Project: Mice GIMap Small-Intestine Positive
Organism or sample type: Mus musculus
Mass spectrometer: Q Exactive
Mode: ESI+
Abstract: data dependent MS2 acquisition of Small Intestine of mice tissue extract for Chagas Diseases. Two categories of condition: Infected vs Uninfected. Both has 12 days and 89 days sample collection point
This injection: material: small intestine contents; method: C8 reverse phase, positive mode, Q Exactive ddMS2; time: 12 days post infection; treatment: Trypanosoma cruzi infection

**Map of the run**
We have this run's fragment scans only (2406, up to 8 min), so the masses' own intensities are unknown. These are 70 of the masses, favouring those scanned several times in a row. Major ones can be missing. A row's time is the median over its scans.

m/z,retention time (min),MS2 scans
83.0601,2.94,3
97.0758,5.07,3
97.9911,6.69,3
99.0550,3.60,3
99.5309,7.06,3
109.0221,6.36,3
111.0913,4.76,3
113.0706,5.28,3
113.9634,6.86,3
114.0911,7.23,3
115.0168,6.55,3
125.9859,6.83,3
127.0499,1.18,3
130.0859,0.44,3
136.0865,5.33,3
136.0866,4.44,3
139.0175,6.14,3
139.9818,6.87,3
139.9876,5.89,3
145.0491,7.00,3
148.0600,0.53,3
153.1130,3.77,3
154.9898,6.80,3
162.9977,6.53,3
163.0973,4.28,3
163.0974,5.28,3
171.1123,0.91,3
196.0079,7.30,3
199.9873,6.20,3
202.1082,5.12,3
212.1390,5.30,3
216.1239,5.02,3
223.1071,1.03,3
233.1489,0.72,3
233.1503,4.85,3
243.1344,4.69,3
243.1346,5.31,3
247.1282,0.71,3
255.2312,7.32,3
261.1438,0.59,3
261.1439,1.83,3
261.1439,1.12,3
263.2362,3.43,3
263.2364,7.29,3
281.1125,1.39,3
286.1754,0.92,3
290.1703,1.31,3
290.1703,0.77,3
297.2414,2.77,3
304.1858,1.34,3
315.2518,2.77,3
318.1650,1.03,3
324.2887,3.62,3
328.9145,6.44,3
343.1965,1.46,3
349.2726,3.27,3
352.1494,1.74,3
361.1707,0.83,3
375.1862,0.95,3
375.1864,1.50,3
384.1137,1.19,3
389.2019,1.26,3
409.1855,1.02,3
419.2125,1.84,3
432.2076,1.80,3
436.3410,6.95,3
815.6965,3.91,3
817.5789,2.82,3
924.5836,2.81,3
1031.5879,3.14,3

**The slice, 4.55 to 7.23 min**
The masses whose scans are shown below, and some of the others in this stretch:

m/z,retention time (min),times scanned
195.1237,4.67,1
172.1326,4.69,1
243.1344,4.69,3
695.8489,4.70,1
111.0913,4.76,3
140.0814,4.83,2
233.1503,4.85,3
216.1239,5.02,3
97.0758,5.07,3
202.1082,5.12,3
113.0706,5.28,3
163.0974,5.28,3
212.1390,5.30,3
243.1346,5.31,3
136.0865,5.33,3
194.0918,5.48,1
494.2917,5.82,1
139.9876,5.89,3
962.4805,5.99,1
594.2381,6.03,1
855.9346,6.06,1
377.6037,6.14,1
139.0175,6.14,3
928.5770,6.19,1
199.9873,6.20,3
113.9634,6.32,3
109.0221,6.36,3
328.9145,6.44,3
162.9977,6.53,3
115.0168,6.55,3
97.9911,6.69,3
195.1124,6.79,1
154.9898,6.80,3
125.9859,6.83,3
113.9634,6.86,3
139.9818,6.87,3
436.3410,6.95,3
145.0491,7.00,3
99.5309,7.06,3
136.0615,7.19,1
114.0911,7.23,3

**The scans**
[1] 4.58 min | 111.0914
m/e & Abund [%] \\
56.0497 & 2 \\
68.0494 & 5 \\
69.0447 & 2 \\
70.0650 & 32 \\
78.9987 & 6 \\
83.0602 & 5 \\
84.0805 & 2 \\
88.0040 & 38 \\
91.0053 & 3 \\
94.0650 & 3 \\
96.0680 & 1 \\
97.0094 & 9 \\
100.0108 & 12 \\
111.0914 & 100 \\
The ion is C6H11N2+.

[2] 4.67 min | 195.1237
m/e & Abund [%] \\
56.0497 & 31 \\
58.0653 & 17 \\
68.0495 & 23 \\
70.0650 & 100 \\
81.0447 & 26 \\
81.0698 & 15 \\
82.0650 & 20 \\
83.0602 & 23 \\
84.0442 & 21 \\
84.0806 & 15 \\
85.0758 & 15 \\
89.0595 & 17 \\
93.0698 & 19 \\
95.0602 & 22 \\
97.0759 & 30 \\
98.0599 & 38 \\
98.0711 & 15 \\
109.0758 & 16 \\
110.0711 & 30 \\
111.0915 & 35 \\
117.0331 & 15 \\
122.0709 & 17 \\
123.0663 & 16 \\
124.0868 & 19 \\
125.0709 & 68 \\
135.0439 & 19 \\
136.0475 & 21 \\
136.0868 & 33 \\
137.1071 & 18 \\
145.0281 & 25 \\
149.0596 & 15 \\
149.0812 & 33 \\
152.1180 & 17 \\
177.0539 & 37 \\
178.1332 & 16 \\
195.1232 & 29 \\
The ion is C9H15N4O+. This ion alone may not settle the call.
Annotated peaks:
- m/z 56.0497 C3H6N+
- m/z 58.0653 C3H8N+
- m/z 68.0495 C4H6N+
- m/z 70.0650 C4H8N+
- m/z 81.0447 C4H5N2+
- m/z 81.0698 C6H9+
- m/z 82.0650 C5H8N+
- m/z 83.0602 C4H7N2+
- m/z 84.0442 C4H6NO+
- m/z 84.0806 C5H10N+
- m/z 85.0758 C4H9N2+
- m/z 93.0698 C7H9+
- m/z 95.0602 C5H7N2+
- m/z 97.0759 C5H9N2+ (C4H6N2O lost)
- m/z 98.0599 C5H8NO+ (C4H7N3 lost)
- m/z 98.0711 C4H8N3+ (C5H7NO lost)
- m/z 109.0758 C6H9N2+ (C3H6N2O lost)
- m/z 110.0711 C5H8N3+ (C4H7NO lost)
- m/z 111.0915 C6H11N2+ (C3H4N2O lost)
- m/z 122.0709 C6H8N3+ (C3H7NO lost)
- m/z 123.0663 C5H7N4+ (C4H8O lost)
- m/z 124.0868 C6H10N3+ (C3H5NO lost)
- m/z 125.0709 C6H9N2O+ (C3H6N2 lost)
- m/z 136.0868 C7H10N3+ (C2H5NO lost)
- m/z 137.1071 C8H13N2+ (CH2N2O lost)
- m/z 149.0812 C7H9N4+ (C2H6O lost)
- m/z 152.1180 C8H14N3+ (HNCO lost)
- m/z 195.1232 C9H15N4O+ (precursor)

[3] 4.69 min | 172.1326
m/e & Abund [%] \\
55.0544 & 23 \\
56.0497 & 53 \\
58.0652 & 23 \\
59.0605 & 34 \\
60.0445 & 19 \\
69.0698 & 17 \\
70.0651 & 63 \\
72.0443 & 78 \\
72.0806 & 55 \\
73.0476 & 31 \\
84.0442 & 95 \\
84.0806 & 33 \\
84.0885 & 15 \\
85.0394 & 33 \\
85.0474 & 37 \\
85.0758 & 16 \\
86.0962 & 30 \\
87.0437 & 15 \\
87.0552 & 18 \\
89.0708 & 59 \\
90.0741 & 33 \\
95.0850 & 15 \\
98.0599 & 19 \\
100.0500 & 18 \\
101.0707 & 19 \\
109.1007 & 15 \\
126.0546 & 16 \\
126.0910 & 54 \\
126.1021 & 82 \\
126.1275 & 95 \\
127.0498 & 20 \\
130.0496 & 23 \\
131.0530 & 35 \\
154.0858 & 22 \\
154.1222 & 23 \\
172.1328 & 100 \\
C9H18NO2+; most likely C9H17NO2 as [M+H]+. No structure assigned.
Annotated peaks:
- m/z 55.0544 C4H7+
- m/z 56.0497 C3H6N+
- m/z 58.0652 C3H8N+
- m/z 60.0445 C2H6NO+
- m/z 69.0698 C5H9+
- m/z 70.0651 C4H8N+
- m/z 72.0443 C3H6NO+
- m/z 72.0806 C4H10N+
- m/z 84.0442 C4H6NO+ (C5H12O lost)
- m/z 84.0806 C5H10N+ (C4H8O2 lost)
- m/z 86.0962 C5H12N+ (C4H6O2 lost)
- m/z 87.0437 C4H7O2+ (C5H11N lost)
- m/z 95.0850 C7H11+ (C2H7NO2 lost)
- m/z 98.0599 C5H8NO+ (C4H10O lost)
- m/z 109.1007 C8H13+ (CH5NO2 lost)
- m/z 126.0910 C7H12NO+ (C2H6O lost)
- m/z 126.1275 C8H16N+ (CH2O2 lost)
- m/z 154.1222 C9H16NO+ (H2O lost)
- m/z 172.1328 C9H18NO2+ (precursor)

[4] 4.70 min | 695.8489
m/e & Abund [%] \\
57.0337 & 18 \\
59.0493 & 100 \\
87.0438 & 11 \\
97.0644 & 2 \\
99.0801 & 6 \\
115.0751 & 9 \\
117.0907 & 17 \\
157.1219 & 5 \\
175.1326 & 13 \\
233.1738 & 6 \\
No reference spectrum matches. No formula scored well. By mass alone: 117.0907 C6H13O2+, 115.0751 C6H11O2+, 99.0801 C6H11O+, 87.0438 C4H7O2+, 59.0493 C3H7O+, 57.0337 C3H5O+.

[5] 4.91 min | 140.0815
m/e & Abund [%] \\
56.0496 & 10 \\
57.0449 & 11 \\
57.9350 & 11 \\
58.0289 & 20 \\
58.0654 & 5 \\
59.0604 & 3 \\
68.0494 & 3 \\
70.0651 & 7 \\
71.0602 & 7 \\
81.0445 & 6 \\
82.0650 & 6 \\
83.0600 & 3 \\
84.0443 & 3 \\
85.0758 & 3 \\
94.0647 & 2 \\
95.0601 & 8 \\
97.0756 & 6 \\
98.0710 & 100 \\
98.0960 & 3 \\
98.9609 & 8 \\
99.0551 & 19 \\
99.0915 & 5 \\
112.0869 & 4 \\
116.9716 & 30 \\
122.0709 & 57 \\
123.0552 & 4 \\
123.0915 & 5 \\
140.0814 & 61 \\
C6H10N3O+; most likely C6H9N3O as [M+H]+. No structure assigned.
Annotated peaks:
- m/z 56.0496 C3H6N+ (C3H4N2O lost)
- m/z 57.0449 C2H5N2+ (C4H5NO lost)
- m/z 58.0289 C2H4NO+ (C4H6N2 lost)
- m/z 58.0654 C3H8N+ (C3H2N2O lost)
- m/z 70.0651 C4H8N+ (C2H2N2O lost)
- m/z 71.0602 C3H7N2+ (C3H3NO lost)
- m/z 81.0445 C4H5N2+ (C2H5NO lost)
- m/z 82.0650 C5H8N+ (CH2N2O lost)
- m/z 95.0601 C5H7N2+ (CH3NO lost)
- m/z 97.0756 C5H9N2+ (HNCO lost)
- m/z 98.0710 C4H8N3+ (C2H2O lost)
- m/z 99.0551 C4H7N2O+ (C2H3N lost)
- m/z 112.0869 C5H10N3+ (CO lost)
- m/z 122.0709 C6H8N3+ (H2O lost)
- m/z 123.0552 C6H7N2O+ (NH3 lost)
- m/z 140.0814 C6H10N3O+ (precursor)

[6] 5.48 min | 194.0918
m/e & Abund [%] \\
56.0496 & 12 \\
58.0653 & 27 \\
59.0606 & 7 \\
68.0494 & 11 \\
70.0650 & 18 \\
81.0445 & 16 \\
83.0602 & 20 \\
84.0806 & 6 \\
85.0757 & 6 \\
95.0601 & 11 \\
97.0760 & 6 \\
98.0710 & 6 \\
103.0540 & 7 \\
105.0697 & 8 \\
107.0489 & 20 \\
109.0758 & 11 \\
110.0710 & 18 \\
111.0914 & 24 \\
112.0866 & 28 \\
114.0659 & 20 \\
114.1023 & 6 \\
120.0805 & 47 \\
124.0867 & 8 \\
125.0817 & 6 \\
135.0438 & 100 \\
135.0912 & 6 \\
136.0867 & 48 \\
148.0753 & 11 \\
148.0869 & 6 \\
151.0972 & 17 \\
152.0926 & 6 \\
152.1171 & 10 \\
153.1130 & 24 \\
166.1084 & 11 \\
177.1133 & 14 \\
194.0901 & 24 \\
Tentative composition C9H12N3O2+.
Annotated peaks:
- m/z 56.0496 C3H6N+
- m/z 58.0653 C3H8N+
- m/z 59.0606 C2H7N2+
- m/z 68.0494 C4H6N+
- m/z 70.0650 C4H8N+
- m/z 81.0445 C4H5N2+
- m/z 83.0602 C4H7N2+
- m/z 84.0806 C5H10N+
- m/z 85.0757 C4H9N2+
- m/z 95.0601 C5H7N2+ (C4H5NO2 lost)
- m/z 97.0760 C5H9N2+ (C4H3NO2 lost)
- m/z 98.0710 C4H8N3+ (C5H4O2 lost)
- m/z 103.0540 C8H7+ (CH5N3O2 lost)
- m/z 105.0697 C8H9+ (CH3N3O2 lost)
- m/z 107.0489 C7H7O+ (C2H5N3O lost)
- m/z 109.0758 C6H9N2+ (C3H3NO2 lost)
- m/z 110.0710 C5H8N3+ (C4H4O2 lost)
- m/z 111.0914 C6H11N2+ (C3HNO2 lost)
- m/z 112.0866 C5H10N3+ (C4H2O2 lost)
- m/z 114.0659 C4H8N3O+ (C5H4O lost)
- m/z 120.0805 C8H10N+ (CH2N2O2 lost)
- m/z 124.0867 C6H10N3+ (C3H2O2 lost)
- m/z 135.0438 C8H7O2+ (CH5N3 lost)
- m/z 135.0912 C8H11N2+ (CHNO2 lost)
- m/z 136.0867 C7H10N3+ (C2H2O2 lost)
- m/z 148.0869 C8H10N3+ (CH2O2 lost)
- m/z 194.0901 C9H12N3O2+ (precursor)

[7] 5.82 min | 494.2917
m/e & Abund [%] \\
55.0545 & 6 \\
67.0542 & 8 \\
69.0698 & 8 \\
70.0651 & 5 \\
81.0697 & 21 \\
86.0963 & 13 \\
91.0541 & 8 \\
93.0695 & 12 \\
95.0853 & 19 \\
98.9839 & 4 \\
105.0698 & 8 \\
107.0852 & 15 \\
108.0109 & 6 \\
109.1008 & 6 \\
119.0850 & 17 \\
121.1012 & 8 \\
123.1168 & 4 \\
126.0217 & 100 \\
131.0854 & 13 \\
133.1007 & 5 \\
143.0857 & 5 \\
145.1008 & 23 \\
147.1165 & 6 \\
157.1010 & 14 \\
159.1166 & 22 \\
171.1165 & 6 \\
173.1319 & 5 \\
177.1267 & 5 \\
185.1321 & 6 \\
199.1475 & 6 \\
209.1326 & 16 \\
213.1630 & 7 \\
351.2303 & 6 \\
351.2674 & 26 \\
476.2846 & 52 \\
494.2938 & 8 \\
C27H44NO5S+; most likely C27H47NO7S as [M+H-2H2O]+. No structure assigned. Likely class: Steroids and steroid derivatives.
Annotated peaks:
- m/z 55.0545 C4H7+
- m/z 67.0542 C5H7+
- m/z 69.0698 C5H9+
- m/z 70.0651 C4H8N+
- m/z 81.0697 C6H9+
- m/z 86.0963 C5H12N+
- m/z 91.0541 C7H7+
- m/z 93.0695 C7H9+
- m/z 95.0853 C7H11+
- m/z 105.0698 C8H9+
- m/z 107.0852 C8H11+
- m/z 108.0109 C2H6NO2S+
- m/z 109.1008 C8H13+
- m/z 119.0850 C9H11+
- m/z 121.1012 C9H13+
- m/z 123.1168 C9H15+
- m/z 126.0217 C2H8NO3S+
- m/z 131.0854 C10H11+
- m/z 133.1007 C10H13+
- m/z 143.0857 C11H11+
- m/z 145.1008 C11H13+
- m/z 147.1165 C11H15+
- m/z 157.1010 C12H13+
- m/z 159.1166 C12H15+
- m/z 171.1165 C13H15+
- m/z 173.1319 C13H17+
- m/z 177.1267 C12H17O+
- m/z 185.1321 C14H17+
- m/z 199.1475 C15H19+
- m/z 209.1326 C16H17+
- m/z 213.1630 C16H21+
- m/z 351.2303 C24H31O2+
- m/z 351.2674 C25H35O+
- m/z 494.2938 C27H44NO5S+ (precursor)
Structure candidates, most likely first:
- CC(CCCC(=O)NCCS(=O)(=O)O)C1CCC2C3C(O)CC4CC(O)CCC4(C)C3CC(O)C12C as [M+H-2H2O]+ (in silico), p=0.15
- CC(C1CC1C(=O)NCCS(=O)(=O)O)C1CCC2C3C(O)CC4CC(O)CCC4(C)C3CCC12C as [M+H-H2O]+, p=0.13
- not listed, p=0.72

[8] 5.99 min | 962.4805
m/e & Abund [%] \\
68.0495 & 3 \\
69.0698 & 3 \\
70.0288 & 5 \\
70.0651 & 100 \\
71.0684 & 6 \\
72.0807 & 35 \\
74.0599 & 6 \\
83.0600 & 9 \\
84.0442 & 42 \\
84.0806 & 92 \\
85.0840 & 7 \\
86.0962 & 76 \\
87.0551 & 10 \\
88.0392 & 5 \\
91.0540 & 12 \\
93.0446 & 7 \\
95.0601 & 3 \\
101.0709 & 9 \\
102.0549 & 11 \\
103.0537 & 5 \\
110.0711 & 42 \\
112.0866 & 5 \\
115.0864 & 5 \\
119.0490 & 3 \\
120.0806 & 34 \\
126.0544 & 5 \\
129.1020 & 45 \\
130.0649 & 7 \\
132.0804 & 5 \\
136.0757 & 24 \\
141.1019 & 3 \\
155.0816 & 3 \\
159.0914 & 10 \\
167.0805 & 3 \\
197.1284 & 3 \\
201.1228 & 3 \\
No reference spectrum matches. No formula scored well. By mass alone: 159.0914 C10H11N2+, 136.0757 C8H10NO+, 130.0649 C9H8N+, 129.1020 C6H13N2O+, 120.0806 C8H10N+, 115.0864 C5H11N2O+, 110.0711 C5H8N3+, 102.0549 C4H8NO2+, 101.0709 C4H9N2O+, 93.0446 C5H5N2+, 91.0540 C7H7+, 87.0551 C3H7N2O+, 86.0962 C5H12N+, 84.0806 C5H10N+, 84.0442 C4H6NO+, 83.0600 C4H7N2+, 74.0599 C3H8NO+, 72.0807 C4H10N+, 70.0651 C4H8N+. Often a marker: 136.0757 (tyrosine immonium), 120.0806 (phenylalanine immonium), 110.0711 (histidine immonium); isomers are possible.

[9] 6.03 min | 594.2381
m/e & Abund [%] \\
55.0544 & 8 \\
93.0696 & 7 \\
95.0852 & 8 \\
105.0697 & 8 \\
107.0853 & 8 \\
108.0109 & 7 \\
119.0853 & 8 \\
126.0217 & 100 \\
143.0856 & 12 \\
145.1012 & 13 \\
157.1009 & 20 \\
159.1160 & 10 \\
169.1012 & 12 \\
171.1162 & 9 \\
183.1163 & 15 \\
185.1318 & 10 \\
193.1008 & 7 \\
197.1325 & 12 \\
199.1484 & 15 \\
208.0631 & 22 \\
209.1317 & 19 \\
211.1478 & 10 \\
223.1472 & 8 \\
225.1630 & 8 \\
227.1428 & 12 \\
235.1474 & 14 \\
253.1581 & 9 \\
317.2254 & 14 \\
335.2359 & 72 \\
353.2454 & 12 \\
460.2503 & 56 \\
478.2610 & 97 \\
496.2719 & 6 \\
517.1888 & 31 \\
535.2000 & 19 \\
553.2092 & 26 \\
C26H44NO10S2+; most likely C26H43NO10S2 as [M+H]+. No structure assigned. Likely class: Steroids and steroid derivatives.
Annotated peaks:
- m/z 55.0544 C4H7+
- m/z 93.0696 C7H9+
- m/z 95.0852 C7H11+
- m/z 105.0697 C8H9+
- m/z 107.0853 C8H11+
- m/z 108.0109 C2H6NO2S+
- m/z 119.0853 C9H11+
- m/z 126.0217 C2H8NO3S+
- m/z 143.0856 C11H11+
- m/z 145.1012 C11H13+
- m/z 157.1009 C12H13+
- m/z 159.1160 C12H15+
- m/z 169.1012 C13H13+
- m/z 171.1162 C13H15+
- m/z 183.1163 C14H15+
- m/z 185.1318 C14H17+
- m/z 193.1008 C15H13+
- m/z 197.1325 C15H17+
- m/z 199.1484 C15H19+
- m/z 208.0631 C7H14NO4S+
- m/z 209.1317 C16H17+
- m/z 211.1478 C16H19+
- m/z 223.1472 C17H19+
- m/z 225.1630 C17H21+
- m/z 227.1428 C16H19O+
- m/z 235.1474 C18H19+
- m/z 253.1581 C18H21O+
- m/z 317.2254 C24H29+
- m/z 335.2359 C24H31O+
- m/z 496.2719 C26H42NO6S+ (H2O4S lost)
- m/z 535.2000 C24H39O9S2+ (C2H5NO lost)
Structure candidates for C26H43NO10S2 [M+H]+, most likely first:
- CC(CCC(=O)NCCS(=O)(=O)O)C1CCC2C3C(=O)CC4CC(OS(=O)(=O)O)CCC4(C)C3CC(O)C12C (in silico), p=0.14
- not listed, p=0.86

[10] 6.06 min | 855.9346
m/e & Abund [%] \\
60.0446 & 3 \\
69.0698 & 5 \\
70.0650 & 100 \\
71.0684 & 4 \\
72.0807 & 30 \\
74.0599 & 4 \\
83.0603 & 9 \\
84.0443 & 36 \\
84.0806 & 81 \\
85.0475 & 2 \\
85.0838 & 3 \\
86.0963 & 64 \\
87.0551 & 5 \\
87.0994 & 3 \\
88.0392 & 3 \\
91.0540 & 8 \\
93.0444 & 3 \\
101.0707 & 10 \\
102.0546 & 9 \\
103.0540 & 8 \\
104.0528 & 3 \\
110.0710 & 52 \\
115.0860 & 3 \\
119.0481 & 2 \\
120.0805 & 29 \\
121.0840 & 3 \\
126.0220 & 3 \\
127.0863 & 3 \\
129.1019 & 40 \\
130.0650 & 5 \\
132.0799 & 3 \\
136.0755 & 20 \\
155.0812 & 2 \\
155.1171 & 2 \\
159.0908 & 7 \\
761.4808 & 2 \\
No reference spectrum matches. No formula scored well. By mass alone: 159.0908 C10H11N2+, 136.0755 C8H10NO+, 129.1019 C6H13N2O+, 120.0805 C8H10N+, 110.0710 C5H8N3+, 103.0540 C8H7+, 102.0546 C4H8NO2+, 101.0707 C4H9N2O+, 91.0540 C7H7+, 86.0963 C5H12N+, 84.0806 C5H10N+, 84.0443 C4H6NO+, 83.0603 C4H7N2+, 72.0807 C4H10N+, 70.0650 C4H8N+. Often a marker: 136.0755 (tyrosine immonium), 120.0805 (phenylalanine immonium), 110.0710 (histidine immonium); isomers are possible.

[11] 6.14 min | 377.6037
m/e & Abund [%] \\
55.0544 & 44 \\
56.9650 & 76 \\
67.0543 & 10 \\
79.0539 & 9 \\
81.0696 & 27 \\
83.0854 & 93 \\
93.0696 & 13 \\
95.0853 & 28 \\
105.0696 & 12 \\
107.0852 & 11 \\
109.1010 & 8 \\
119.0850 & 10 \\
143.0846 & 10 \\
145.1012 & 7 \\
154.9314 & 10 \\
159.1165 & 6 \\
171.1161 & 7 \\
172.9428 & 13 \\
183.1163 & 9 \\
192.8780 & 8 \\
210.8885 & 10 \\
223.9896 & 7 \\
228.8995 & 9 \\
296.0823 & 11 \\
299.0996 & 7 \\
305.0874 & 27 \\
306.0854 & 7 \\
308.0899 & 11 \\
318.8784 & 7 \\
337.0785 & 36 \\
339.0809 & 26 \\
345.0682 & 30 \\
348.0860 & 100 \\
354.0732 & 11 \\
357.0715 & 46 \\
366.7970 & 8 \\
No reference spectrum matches. No formula scored well. By mass alone: 171.1161 C13H15+, 159.1165 C12H15+, 145.1012 C11H13+, 119.0850 C9H11+, 109.1010 C8H13+, 107.0852 C8H11+, 105.0696 C8H9+, 95.0853 C7H11+, 93.0696 C7H9+, 83.0854 C6H11+, 81.0696 C6H9+, 79.0539 C6H7+, 67.0543 C5H7+, 55.0544 C4H7+.

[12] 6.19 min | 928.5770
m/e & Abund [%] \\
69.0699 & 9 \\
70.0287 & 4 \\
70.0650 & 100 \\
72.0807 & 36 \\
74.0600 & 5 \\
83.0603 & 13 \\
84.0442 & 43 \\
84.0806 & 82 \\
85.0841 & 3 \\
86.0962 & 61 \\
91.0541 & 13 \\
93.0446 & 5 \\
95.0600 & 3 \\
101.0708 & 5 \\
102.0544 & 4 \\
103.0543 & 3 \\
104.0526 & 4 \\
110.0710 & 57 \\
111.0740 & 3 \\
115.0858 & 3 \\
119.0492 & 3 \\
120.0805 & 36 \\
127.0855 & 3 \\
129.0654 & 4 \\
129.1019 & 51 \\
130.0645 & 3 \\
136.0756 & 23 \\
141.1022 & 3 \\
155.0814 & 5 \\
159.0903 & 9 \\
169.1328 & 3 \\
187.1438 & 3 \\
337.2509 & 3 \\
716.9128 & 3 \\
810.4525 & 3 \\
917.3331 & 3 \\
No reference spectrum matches. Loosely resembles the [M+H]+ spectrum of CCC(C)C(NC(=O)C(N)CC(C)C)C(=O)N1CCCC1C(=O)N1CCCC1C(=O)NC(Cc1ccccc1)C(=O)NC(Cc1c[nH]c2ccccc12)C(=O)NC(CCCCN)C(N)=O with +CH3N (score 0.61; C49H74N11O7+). No formula scored well. By mass alone: 136.0756 C8H10NO+, 129.1019 C6H13N2O+, 120.0805 C8H10N+, 110.0710 C5H8N3+, 101.0708 C4H9N2O+, 91.0541 C7H7+, 86.0962 C5H12N+, 84.0806 C5H10N+, 84.0442 C4H6NO+, 83.0603 C4H7N2+, 72.0807 C4H10N+, 70.0650 C4H8N+, 69.0699 C5H9+. Often a marker: 136.0756 (tyrosine immonium), 120.0805 (phenylalanine immonium), 110.0710 (histidine immonium); isomers are possible.

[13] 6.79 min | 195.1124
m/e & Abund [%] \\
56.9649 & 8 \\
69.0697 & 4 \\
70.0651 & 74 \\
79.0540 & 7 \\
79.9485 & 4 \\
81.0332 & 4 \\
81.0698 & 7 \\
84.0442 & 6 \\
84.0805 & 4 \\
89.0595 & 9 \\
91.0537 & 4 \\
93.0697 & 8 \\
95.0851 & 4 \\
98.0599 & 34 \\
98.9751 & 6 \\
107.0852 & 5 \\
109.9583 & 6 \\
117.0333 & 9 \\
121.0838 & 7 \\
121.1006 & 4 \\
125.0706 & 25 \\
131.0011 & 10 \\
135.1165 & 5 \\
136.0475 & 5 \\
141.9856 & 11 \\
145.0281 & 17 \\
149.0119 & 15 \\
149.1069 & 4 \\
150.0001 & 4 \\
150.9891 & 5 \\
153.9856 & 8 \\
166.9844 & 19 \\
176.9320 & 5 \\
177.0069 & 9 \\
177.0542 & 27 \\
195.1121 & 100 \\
The ion is C10H15N2O2+. Likely class: Carboxylic acids and derivatives.
Annotated peaks:
- m/z 69.0697 C5H9+
- m/z 70.0651 C4H8N+
- m/z 79.0540 C6H7+
- m/z 81.0332 C5H5O+
- m/z 81.0698 C6H9+
- m/z 84.0442 C4H6NO+
- m/z 84.0805 C5H10N+
- m/z 91.0537 C7H7+
- m/z 93.0697 C7H9+
- m/z 95.0851 C7H11+
- m/z 98.0599 C5H8NO+ (C5H7NO lost)
- m/z 107.0852 C8H11+ (C2H4N2O2 lost)
- m/z 117.0333 C8H5O+
- m/z 121.1006 C9H13+ (CH2N2O2 lost)
- m/z 125.0706 C6H9N2O+ (C4H6O lost)
- m/z 149.1069 C9H13N2+ (CH2O2 lost)
- m/z 195.1121 C10H15N2O2+ (precursor)
Structure candidates for C10H14N2O2 [M+H]+, most likely first:
- O=C1C2CCCN2C(=O)C2CCCN12, p=0.36
- C=CCC1NC(=O)C2CCCN2C1=O, p=0.08
- 3,6-bis(prop-2-enyl)piperazine-2,5-dione, C=CCC1NC(=O)C(CC=C)NC1=O, p=0.04
- not listed, p=0.52

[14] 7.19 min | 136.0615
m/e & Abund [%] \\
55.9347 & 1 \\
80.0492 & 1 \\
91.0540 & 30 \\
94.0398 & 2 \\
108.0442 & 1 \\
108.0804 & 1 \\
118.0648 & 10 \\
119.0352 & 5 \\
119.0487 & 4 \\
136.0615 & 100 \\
The ion is C5H6N5+.

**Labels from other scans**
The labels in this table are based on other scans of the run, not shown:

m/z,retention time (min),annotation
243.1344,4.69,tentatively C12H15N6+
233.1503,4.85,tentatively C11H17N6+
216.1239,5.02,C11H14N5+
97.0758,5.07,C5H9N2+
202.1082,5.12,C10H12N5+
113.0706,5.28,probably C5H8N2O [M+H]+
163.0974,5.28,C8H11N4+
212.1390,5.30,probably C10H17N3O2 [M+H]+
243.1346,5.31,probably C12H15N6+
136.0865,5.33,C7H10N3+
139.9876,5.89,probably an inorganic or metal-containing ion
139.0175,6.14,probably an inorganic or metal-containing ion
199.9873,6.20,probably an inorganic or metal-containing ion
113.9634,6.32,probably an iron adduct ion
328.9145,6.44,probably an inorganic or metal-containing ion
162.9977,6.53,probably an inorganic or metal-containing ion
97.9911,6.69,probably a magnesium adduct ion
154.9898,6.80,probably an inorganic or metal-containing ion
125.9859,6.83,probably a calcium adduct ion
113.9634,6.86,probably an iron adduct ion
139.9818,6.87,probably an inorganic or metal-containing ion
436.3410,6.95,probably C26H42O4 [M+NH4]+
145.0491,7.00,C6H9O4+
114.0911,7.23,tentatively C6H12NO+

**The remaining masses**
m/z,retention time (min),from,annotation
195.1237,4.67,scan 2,probably C9H15N4O+
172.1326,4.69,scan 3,probably C9H17NO2 [M+H]+
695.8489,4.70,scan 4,unassigned
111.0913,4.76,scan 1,probably C6H11N2+
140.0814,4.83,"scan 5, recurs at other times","probably C6H9N3O [M+H]+ (perhaps background, or a peak's tail)"
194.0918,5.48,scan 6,tentatively C9H12N3O2+
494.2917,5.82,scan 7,probably C27H47NO7S [M+H-2H2O]+
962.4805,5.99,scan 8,unassigned
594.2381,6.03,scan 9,probably C26H43NO10S2 [M+H]+
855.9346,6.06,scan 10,unassigned
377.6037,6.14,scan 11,unassigned
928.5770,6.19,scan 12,unassigned
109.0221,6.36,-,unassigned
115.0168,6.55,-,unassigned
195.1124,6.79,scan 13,C10H15N2O2+
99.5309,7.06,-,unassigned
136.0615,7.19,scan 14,probably C5H6N5+